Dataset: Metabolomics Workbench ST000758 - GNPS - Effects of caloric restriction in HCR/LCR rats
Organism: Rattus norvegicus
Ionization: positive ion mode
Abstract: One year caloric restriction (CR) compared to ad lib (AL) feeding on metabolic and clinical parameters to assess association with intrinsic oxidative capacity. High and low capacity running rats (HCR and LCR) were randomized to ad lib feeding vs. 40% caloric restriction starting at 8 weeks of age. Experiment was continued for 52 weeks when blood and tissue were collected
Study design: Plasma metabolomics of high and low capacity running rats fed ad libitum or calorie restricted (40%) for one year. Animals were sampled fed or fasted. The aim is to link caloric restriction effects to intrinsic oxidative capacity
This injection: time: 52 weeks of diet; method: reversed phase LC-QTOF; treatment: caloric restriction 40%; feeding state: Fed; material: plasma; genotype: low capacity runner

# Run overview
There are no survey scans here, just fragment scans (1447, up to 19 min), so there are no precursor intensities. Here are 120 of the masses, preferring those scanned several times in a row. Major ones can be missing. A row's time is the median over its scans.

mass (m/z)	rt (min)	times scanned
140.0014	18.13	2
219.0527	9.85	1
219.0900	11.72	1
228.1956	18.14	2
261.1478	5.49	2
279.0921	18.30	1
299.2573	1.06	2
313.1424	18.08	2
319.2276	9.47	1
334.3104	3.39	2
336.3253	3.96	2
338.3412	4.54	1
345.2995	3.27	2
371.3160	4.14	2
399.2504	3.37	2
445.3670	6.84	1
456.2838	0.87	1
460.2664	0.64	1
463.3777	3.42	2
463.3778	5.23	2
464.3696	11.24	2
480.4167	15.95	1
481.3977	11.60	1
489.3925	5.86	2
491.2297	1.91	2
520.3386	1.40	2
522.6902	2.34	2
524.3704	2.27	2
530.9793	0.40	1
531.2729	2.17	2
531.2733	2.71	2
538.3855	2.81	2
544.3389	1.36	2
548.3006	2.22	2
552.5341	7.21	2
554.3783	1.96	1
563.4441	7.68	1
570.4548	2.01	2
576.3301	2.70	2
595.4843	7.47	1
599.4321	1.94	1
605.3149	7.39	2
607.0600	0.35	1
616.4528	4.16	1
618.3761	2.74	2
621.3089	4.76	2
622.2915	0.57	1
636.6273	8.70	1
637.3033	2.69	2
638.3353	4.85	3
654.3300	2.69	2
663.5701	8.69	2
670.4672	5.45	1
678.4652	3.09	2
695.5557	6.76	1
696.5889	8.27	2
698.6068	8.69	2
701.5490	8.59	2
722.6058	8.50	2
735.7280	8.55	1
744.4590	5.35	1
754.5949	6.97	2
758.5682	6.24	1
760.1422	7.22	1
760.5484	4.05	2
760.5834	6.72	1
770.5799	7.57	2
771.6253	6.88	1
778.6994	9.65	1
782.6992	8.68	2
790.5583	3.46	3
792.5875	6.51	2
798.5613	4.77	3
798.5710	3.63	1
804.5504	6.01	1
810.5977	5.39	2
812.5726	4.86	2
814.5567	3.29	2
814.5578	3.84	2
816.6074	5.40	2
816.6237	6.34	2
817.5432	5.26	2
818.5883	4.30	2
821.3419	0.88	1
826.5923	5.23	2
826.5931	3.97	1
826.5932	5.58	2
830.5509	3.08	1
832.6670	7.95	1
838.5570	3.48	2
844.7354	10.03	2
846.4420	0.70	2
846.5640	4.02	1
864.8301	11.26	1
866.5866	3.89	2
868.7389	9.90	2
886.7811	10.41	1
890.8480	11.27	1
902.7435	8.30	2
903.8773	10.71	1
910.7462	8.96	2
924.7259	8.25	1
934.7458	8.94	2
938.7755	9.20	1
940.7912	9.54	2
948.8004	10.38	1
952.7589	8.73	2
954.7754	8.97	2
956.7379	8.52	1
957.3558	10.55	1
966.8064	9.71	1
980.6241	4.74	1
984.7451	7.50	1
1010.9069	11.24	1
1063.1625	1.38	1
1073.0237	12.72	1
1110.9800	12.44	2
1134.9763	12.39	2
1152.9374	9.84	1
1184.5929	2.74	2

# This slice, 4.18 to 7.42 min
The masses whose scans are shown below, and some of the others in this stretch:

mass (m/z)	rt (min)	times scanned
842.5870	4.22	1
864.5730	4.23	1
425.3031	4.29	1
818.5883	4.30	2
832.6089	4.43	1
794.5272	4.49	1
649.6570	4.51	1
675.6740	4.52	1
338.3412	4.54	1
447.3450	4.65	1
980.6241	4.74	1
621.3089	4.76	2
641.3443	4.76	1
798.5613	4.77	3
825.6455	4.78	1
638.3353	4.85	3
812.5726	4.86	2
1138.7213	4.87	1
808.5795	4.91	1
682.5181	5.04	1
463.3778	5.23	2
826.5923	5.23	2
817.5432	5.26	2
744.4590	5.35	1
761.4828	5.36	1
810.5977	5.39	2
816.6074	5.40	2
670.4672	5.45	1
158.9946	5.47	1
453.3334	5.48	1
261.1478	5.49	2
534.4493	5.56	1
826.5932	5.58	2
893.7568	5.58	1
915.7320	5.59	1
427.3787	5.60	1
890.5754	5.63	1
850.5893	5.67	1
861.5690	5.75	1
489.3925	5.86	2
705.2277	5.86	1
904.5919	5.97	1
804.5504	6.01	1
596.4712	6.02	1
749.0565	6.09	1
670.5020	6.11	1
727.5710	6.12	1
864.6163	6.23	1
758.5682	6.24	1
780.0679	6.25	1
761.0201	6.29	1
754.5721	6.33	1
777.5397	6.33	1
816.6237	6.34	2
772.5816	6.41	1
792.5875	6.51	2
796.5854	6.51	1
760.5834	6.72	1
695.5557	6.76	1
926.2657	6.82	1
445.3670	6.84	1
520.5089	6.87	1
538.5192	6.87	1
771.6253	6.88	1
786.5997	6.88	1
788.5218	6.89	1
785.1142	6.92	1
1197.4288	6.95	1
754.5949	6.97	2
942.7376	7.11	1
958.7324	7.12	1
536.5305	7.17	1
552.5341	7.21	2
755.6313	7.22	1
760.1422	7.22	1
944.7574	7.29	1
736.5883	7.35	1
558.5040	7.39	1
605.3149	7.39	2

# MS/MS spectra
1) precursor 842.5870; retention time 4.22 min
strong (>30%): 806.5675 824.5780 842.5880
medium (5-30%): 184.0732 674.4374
Probably PC 38:4;O2, C46H84NO10P, as [M+H]+. Another ion of the same compound would help confirm this. (p = 0.75).
Assigned peaks: 842.5880 = precursor; 824.5780 = C46H83NO9P+; 806.5675 = C46H81NO8P+; 674.4374 = C35H65NO9P+; 184.0732 = C5H15NO4P+

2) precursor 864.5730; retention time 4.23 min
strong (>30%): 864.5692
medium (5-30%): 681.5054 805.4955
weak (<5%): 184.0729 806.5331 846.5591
Appears at about the same time as scan 1, and the two masses fit one molecule, C46H84NO10P, as [M+H]+ there and [M+Na]+ here. That would make the ion C46H84NNaO10P+.
Assigned peaks: 864.5692 = precursor; 846.5591 = C46H82NNaO9P+; 805.4955 = C43H75NaO10P+

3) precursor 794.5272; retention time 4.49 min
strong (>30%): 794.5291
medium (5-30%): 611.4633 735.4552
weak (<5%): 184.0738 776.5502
Probably PC 34:3;O, C42H78NO9P, as [M+Na]+. (p = 0.82).
Assigned peaks: 794.5291 = precursor; 735.4552 = C39H69NaO9P+

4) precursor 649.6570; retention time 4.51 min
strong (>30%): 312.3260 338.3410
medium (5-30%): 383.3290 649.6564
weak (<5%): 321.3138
Ion formula probably C42H85N2O2+. (p = 0.62).
Assigned peaks: 649.6564 = precursor; 338.3410 = C22H44NO+; 312.3260 = C20H42NO+

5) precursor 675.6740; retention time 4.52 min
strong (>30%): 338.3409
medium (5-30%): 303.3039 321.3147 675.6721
Ion formula C44H87N2O2+; adduct and structure open. (p = 0.98).
Assigned peaks: 675.6721 = precursor; 338.3409 = C22H44NO+; 321.3147 = C22H41O+; 303.3039 = C22H39+

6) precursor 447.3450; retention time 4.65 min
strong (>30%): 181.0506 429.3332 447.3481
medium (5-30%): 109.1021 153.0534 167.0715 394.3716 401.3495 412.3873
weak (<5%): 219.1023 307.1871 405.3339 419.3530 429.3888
Ion C28H47O4+, likely [M+H]+ of C28H46O4; structure open.

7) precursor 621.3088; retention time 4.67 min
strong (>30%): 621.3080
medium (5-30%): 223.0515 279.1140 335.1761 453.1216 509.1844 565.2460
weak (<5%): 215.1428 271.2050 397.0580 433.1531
Ion C33H51O7P2+, likely [M+H]+ of C33H50O7P2; structure open. (p = 0.94).
Assigned peaks: 621.3080 = precursor; 565.2460 = C29H43O7P2+; 509.1844 = C25H35O7P2+; 453.1216 = C21H27O7P2+; 433.1531 = C19H31O7P2+; 397.0580 = C17H19O7P2+; 271.2050 = C19H27O+; 223.0515 = C11H12O3P+; 215.1428 = C15H19O+

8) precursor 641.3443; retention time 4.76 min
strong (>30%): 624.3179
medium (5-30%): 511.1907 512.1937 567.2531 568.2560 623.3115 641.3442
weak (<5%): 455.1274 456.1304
Mass differences fit NH3 to 624.3179. Candidate ion formulas, none certain: C39H46N4NaO3+ 0.15. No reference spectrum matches.

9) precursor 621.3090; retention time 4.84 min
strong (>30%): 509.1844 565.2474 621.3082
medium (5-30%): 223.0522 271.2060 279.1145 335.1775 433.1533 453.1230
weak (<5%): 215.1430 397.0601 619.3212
Ion C33H51O7P2+, likely [M+H]+ of C33H50O7P2; structure open. (p = 0.95). Likely class: Benzene and substituted derivatives.
Assigned peaks: 621.3082 = precursor; 565.2474 = C29H43O7P2+; 509.1844 = C25H35O7P2+; 453.1230 = C21H27O7P2+; 433.1533 = C19H31O7P2+; 397.0601 = C17H19O7P2+; 271.2060 = C19H27O+; 223.0522 = C11H12O3P+; 215.1430 = C15H19O+

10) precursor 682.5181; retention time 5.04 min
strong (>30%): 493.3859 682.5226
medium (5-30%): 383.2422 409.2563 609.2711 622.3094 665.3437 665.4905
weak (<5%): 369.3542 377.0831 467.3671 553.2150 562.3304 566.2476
Ion formula probably C39H72NO8+.
Assigned peaks: 682.5226 = precursor; 493.3859 = C30H53O5+; 409.2563 = C23H37O6+; 383.2422 = C21H35O6+; 369.3542 = C27H45+

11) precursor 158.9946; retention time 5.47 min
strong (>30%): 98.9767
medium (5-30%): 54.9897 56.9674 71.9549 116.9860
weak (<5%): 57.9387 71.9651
Likely inorganic or metal-containing ion. (p = 0.80)

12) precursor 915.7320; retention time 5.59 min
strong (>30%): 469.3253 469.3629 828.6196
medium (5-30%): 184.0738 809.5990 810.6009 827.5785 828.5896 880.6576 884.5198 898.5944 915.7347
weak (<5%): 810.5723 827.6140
Ion formula probably C58H100NaO6+. This scan alone may not settle the call.

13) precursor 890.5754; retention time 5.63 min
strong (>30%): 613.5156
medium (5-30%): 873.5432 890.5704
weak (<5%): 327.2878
Lipid: PI 37:4 (C46H81O13P, [M+NH4]+). Sum composition; the individual chains are not resolved.
Assigned peaks: 890.5704 = precursor; 327.2878 = C20H39O3+

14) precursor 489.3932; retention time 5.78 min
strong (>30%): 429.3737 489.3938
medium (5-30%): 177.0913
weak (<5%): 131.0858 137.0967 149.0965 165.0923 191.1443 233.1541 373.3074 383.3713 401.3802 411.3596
Ion formula C31H53O4+; adduct and structure open. (p = 0.98).
Assigned peaks: 489.3938 = precursor; 429.3737 = C29H49O2+; 401.3802 = C28H49O+; 233.1541 = C15H21O2+; 191.1443 = C13H19O+; 177.0913 = C11H13O2+; 165.0923 = C10H13O2+; 149.0965 = C10H13O+; 137.0967 = C9H13O+; 131.0858 = C10H11+

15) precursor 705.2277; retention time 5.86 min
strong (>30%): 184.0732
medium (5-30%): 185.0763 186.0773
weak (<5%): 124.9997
Candidate ion formulas, none certain: C33H38FN2O14+ 0.81. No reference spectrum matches.

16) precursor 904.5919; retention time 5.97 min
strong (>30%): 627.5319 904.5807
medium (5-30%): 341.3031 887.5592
Ion C47H87NO13P+, likely [M+NH4]+ of C47H83O13P; structure open. (p = 0.99).
Assigned peaks: 341.3031 = C21H41O3+

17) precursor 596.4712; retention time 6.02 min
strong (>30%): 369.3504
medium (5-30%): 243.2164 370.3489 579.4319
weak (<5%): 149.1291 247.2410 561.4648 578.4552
Ion C38H62NO4+, likely [M+NH4]+ of C38H58O4; structure open. (p = 0.73).
Possible structures for C38H58O4 [M+NH4]+ (probability): COc1ccc(CCC(=O)OC2CCC3(C)C(=CCC4C3CCC3(C)C(C(C)CCCC(C)C)CCC43)C2)cc1OC (in silico): 0.12; not listed: 0.88
Assigned peaks: 578.4552 = C38H60NO3+; 370.3489 = C26H44N+; 369.3504 = C27H45+

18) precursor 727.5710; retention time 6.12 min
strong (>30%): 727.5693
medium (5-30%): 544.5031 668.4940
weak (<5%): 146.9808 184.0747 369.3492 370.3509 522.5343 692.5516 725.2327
Ion formula C39H81N2NaO6P+; adduct and structure open.

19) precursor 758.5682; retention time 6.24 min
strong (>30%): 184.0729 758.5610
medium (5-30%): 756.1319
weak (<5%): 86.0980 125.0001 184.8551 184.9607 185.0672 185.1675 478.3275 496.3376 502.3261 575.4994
Fragments are those of a phosphatidylcholine. Mass fits PC 34:2, C42H80NO8P, as [M+H]+.
Assigned peaks: 496.3376 = C24H51NO7P+; 184.0729 = C5H15NO4P+; 125.0001 = C2H6O4P+

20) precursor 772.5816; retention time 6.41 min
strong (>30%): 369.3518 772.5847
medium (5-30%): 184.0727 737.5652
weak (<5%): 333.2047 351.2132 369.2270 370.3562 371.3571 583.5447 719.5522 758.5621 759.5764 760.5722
Ion formula probably C43H83NO8P+. (p = 0.76).
Assigned peaks: 772.5847 = precursor; 583.5447 = C40H71O2+; 369.3518 = C27H45+; 351.2132 = C27H27+; 333.2047 = C20H29O4+; 184.0727 = C5H15NO4P+

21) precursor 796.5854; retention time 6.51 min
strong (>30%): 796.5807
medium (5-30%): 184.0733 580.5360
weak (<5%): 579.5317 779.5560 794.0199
Ion formula probably C45H83NO8P+. (p = 0.65).
Assigned peaks: 796.5807 = precursor; 779.5560 = C45H80O8P+; 579.5317 = C37H71O4+; 184.0733 = C5H15NO4P+

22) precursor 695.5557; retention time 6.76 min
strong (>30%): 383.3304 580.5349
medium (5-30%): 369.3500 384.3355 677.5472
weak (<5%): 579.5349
Mass differences fit H2O to 677.5472. No confident formula. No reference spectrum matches.

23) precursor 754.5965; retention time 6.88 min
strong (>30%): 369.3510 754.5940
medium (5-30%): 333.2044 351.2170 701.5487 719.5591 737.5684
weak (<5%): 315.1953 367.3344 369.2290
Ion C47H80NO6+, likely [M+NH4]+ of C47H76O6; structure open. (p = 1.00). Likely class: Steroids and steroid derivatives.
Possible structures for C47H76O6 [M+NH4]+ (probability): CCCCCC(C=CC1C2CC(OO2)C1CC=CCCCC(=O)OC1CCC2(C)C(=CCC3C2CCC2(C)C(C(C)CCCC(C)C)CCC32)C1)OO: 0.09; CCCCCC(O)C=CC1C(=O)CC(O)C1CC(=O)CCCCC(=O)OC1CCC2(C)C(=CCC3C2CCC2(C)C(C(C)CCCC(C)C)CCC32)C1 (in silico): 0.08; CCCCCC=CCC(C=CC1C2CC(OO2)C1CCCC(=O)OC1CCC2(C)C(=CCC3C2CCC2(C)C(C(C)CCCC(C)C)CCC32)C1)OO: 0.06; CCCCCC=CC=CC1CC(C(CC=CCCCC(=O)OC2CCC3(C)C(=CCC4C3CCC3(C)C(C(C)CCCC(C)C)CCC43)C2)OO)OO1: 0.04; not listed: 0.73
Assigned peaks: 754.5940 = precursor; 737.5684 = C47H77O6+; 719.5591 = C47H75O5+; 701.5487 = C47H73O4+; 369.3510 = C27H45+; 351.2170 = C20H31O5+; 333.2044 = C20H29O4+

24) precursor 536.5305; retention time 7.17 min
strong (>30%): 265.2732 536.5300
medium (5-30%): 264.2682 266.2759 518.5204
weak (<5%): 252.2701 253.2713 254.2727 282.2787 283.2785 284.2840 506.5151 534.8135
Ion formula probably C35H68NO2+. The selected precursor is its M+2 isotope peak.

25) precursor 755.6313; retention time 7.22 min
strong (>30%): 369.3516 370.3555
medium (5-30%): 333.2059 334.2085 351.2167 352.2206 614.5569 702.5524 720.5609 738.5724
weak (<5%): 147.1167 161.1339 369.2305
Ion formula probably C47H83N2O5+. Another ion of the same compound would help confirm this. (p = 0.67).
Assigned peaks: 369.3516 = C27H45+; 351.2167 = C20H31O5+; 333.2059 = C20H29O4+

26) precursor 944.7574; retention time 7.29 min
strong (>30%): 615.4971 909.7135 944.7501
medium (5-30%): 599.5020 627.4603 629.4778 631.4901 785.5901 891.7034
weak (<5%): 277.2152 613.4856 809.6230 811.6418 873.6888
Ion formula probably C57H102NO9+.
Assigned peaks: 944.7501 = precursor; 909.7135 = C57H97O8+; 891.7034 = C57H95O7+; 873.6888 = C53H93O9+; 785.5901 = C48H81O8+; 631.4901 = C39H67O6+; 629.4778 = C39H65O6+; 627.4603 = C39H63O6+; 615.4971 = C39H67O5+; 613.4856 = C39H65O5+; 599.5020 = C39H67O4+; 277.2152 = C18H29O2+

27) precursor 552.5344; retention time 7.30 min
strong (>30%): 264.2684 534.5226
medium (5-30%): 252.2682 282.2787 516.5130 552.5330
Lipid: Cer 18:1;O2/17:0 (C35H69NO3, [M+H]+).
Assigned peaks: 552.5330 = precursor; 534.5226 = C35H68NO2+; 516.5130 = C35H66NO+; 282.2787 = C18H36NO+; 264.2684 = C18H34N+; 252.2682 = C17H34N+

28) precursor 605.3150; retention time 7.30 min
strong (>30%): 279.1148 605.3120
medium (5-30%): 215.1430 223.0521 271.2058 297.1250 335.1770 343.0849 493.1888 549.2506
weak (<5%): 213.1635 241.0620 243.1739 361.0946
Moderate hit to Bis (2,4-di-tert-butylphenyl) pentaerythritol diphosphite, c1cc(C(C)(C)C)cc(C(C)(C)C)c1OP1OCC2(COP(Oc3ccc(C(C)(C)C)cc3C(C)(C)C)OC2)CO1; C33H50O6P2 as [M+H]+. The formula is firmer than the structure.
Assigned peaks: 605.3120 = precursor; 279.1148 = C15H20O3P+; 271.2058 = C19H27O+; 243.1739 = C17H23O+; 223.0521 = C11H12O3P+; 215.1430 = C15H19O+; 213.1635 = C16H21+

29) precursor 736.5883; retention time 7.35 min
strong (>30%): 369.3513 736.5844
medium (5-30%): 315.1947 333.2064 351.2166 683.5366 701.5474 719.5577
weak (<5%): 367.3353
Ion C47H78NO5+, likely [M+NH4]+ of C47H74O5; structure open. (p = 0.94).
Assigned peaks: 736.5844 = precursor; 719.5577 = C47H75O5+; 701.5474 = C47H73O4+; 683.5366 = C47H71O3+; 369.3513 = C27H45+; 351.2166 = C20H31O5+; 333.2064 = C20H29O4+; 315.1947 = C20H27O3+

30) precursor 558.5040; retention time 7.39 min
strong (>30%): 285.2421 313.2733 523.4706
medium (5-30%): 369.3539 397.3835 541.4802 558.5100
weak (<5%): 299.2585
Ion formula probably C33H68NO5+.
Assigned peaks: 558.5100 = precursor; 541.4802 = C33H65O5+; 523.4706 = C33H63O4+; 313.2733 = C19H37O3+; 299.2585 = C18H35O3+; 285.2421 = C17H33O3+

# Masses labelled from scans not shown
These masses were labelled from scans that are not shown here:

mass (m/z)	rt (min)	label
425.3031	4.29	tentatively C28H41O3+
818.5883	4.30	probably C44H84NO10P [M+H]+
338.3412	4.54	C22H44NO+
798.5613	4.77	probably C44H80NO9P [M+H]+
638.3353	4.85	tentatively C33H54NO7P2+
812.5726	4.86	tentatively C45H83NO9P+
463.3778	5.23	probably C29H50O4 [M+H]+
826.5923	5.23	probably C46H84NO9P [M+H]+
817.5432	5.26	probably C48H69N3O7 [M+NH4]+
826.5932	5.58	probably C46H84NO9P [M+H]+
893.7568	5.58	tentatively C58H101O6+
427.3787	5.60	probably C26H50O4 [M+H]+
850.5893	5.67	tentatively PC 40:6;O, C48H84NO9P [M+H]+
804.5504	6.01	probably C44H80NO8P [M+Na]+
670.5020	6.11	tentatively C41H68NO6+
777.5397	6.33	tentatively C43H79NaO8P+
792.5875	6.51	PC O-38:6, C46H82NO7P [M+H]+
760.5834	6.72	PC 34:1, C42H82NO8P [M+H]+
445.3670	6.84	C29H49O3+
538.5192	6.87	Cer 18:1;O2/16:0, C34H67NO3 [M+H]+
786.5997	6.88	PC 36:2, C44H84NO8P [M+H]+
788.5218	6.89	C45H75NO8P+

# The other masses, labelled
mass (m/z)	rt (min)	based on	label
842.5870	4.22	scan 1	likely PC 38:4;O2, C46H84NO10P [M+H]+
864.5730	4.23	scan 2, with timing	probably [M+Na]+ of the molecule that gives 842.5870 (likely PC 38:4;O2)
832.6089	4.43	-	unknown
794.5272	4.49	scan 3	likely PC 34:3;O, C42H78NO9P [M+Na]+
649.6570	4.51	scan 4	tentatively C42H85N2O2+
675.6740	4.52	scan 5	C44H87N2O2+
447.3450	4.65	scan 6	probably C28H46O4 [M+H]+
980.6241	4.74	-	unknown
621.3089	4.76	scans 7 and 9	probably C33H50O7P2 [M+H]+
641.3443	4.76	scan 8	unknown
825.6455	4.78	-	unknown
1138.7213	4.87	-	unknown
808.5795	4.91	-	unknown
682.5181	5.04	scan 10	tentatively C39H72NO8+
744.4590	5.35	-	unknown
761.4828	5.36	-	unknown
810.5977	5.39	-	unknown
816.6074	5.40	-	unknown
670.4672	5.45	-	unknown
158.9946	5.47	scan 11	probably an inorganic or metal-containing ion
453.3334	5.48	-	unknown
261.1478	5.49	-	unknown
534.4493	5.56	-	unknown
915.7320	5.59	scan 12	tentatively C58H100NaO6+
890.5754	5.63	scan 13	PI 37:4, C46H81O13P [M+NH4]+
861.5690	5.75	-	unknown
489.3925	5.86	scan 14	C31H53O4+
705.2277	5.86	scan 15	unknown
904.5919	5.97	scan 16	probably C47H83O13P [M+NH4]+
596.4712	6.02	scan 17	probably C38H58O4 [M+NH4]+
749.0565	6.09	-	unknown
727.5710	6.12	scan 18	probably C39H81N2NaO6P+
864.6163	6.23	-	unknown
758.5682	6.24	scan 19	PC 34:2, C42H80NO8P [M+H]+
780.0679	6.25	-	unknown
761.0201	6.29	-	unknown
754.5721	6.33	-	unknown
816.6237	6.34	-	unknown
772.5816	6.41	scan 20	tentatively C43H83NO8P+
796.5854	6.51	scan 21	tentatively C45H83NO8P+
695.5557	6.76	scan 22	unknown
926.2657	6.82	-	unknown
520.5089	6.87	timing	probably [M+H-H2O]+ of the molecule that gives 538.5192 (Cer 18:1;O2/16:0)
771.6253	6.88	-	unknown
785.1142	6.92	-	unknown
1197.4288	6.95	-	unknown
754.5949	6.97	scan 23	probably C47H76O6 [M+NH4]+
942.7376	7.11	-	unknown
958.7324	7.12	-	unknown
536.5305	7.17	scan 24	perhaps an isotope peak of C35H68NO2+
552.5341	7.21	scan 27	Cer 18:1;O2/17:0, C35H69NO3 [M+H]+
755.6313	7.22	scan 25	tentatively C47H83N2O5+
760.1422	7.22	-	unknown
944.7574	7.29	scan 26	tentatively C57H102NO9+
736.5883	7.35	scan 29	probably C47H74O5 [M+NH4]+
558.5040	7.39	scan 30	tentatively C33H68NO5+
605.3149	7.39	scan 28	tentatively Bis (2,4-di-tert-butylphenyl) pentaerythritol diphosphite or an isomer, C33H50O6P2 [M+H]+, usually a lab contaminant

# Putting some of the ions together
- At 4.22 min, 2 masses probably come from one molecule, likely PC 38:4;O2 (C46H84NO10P): 842.5870 [M+H]+ and 864.5730 [M+Na]+.
- At 6.87 min, 2 masses probably come from one molecule, Cer 18:1;O2/16:0 (C34H67NO3): 538.5192 [M+H]+ and 520.5089 [M+H-H2O]+.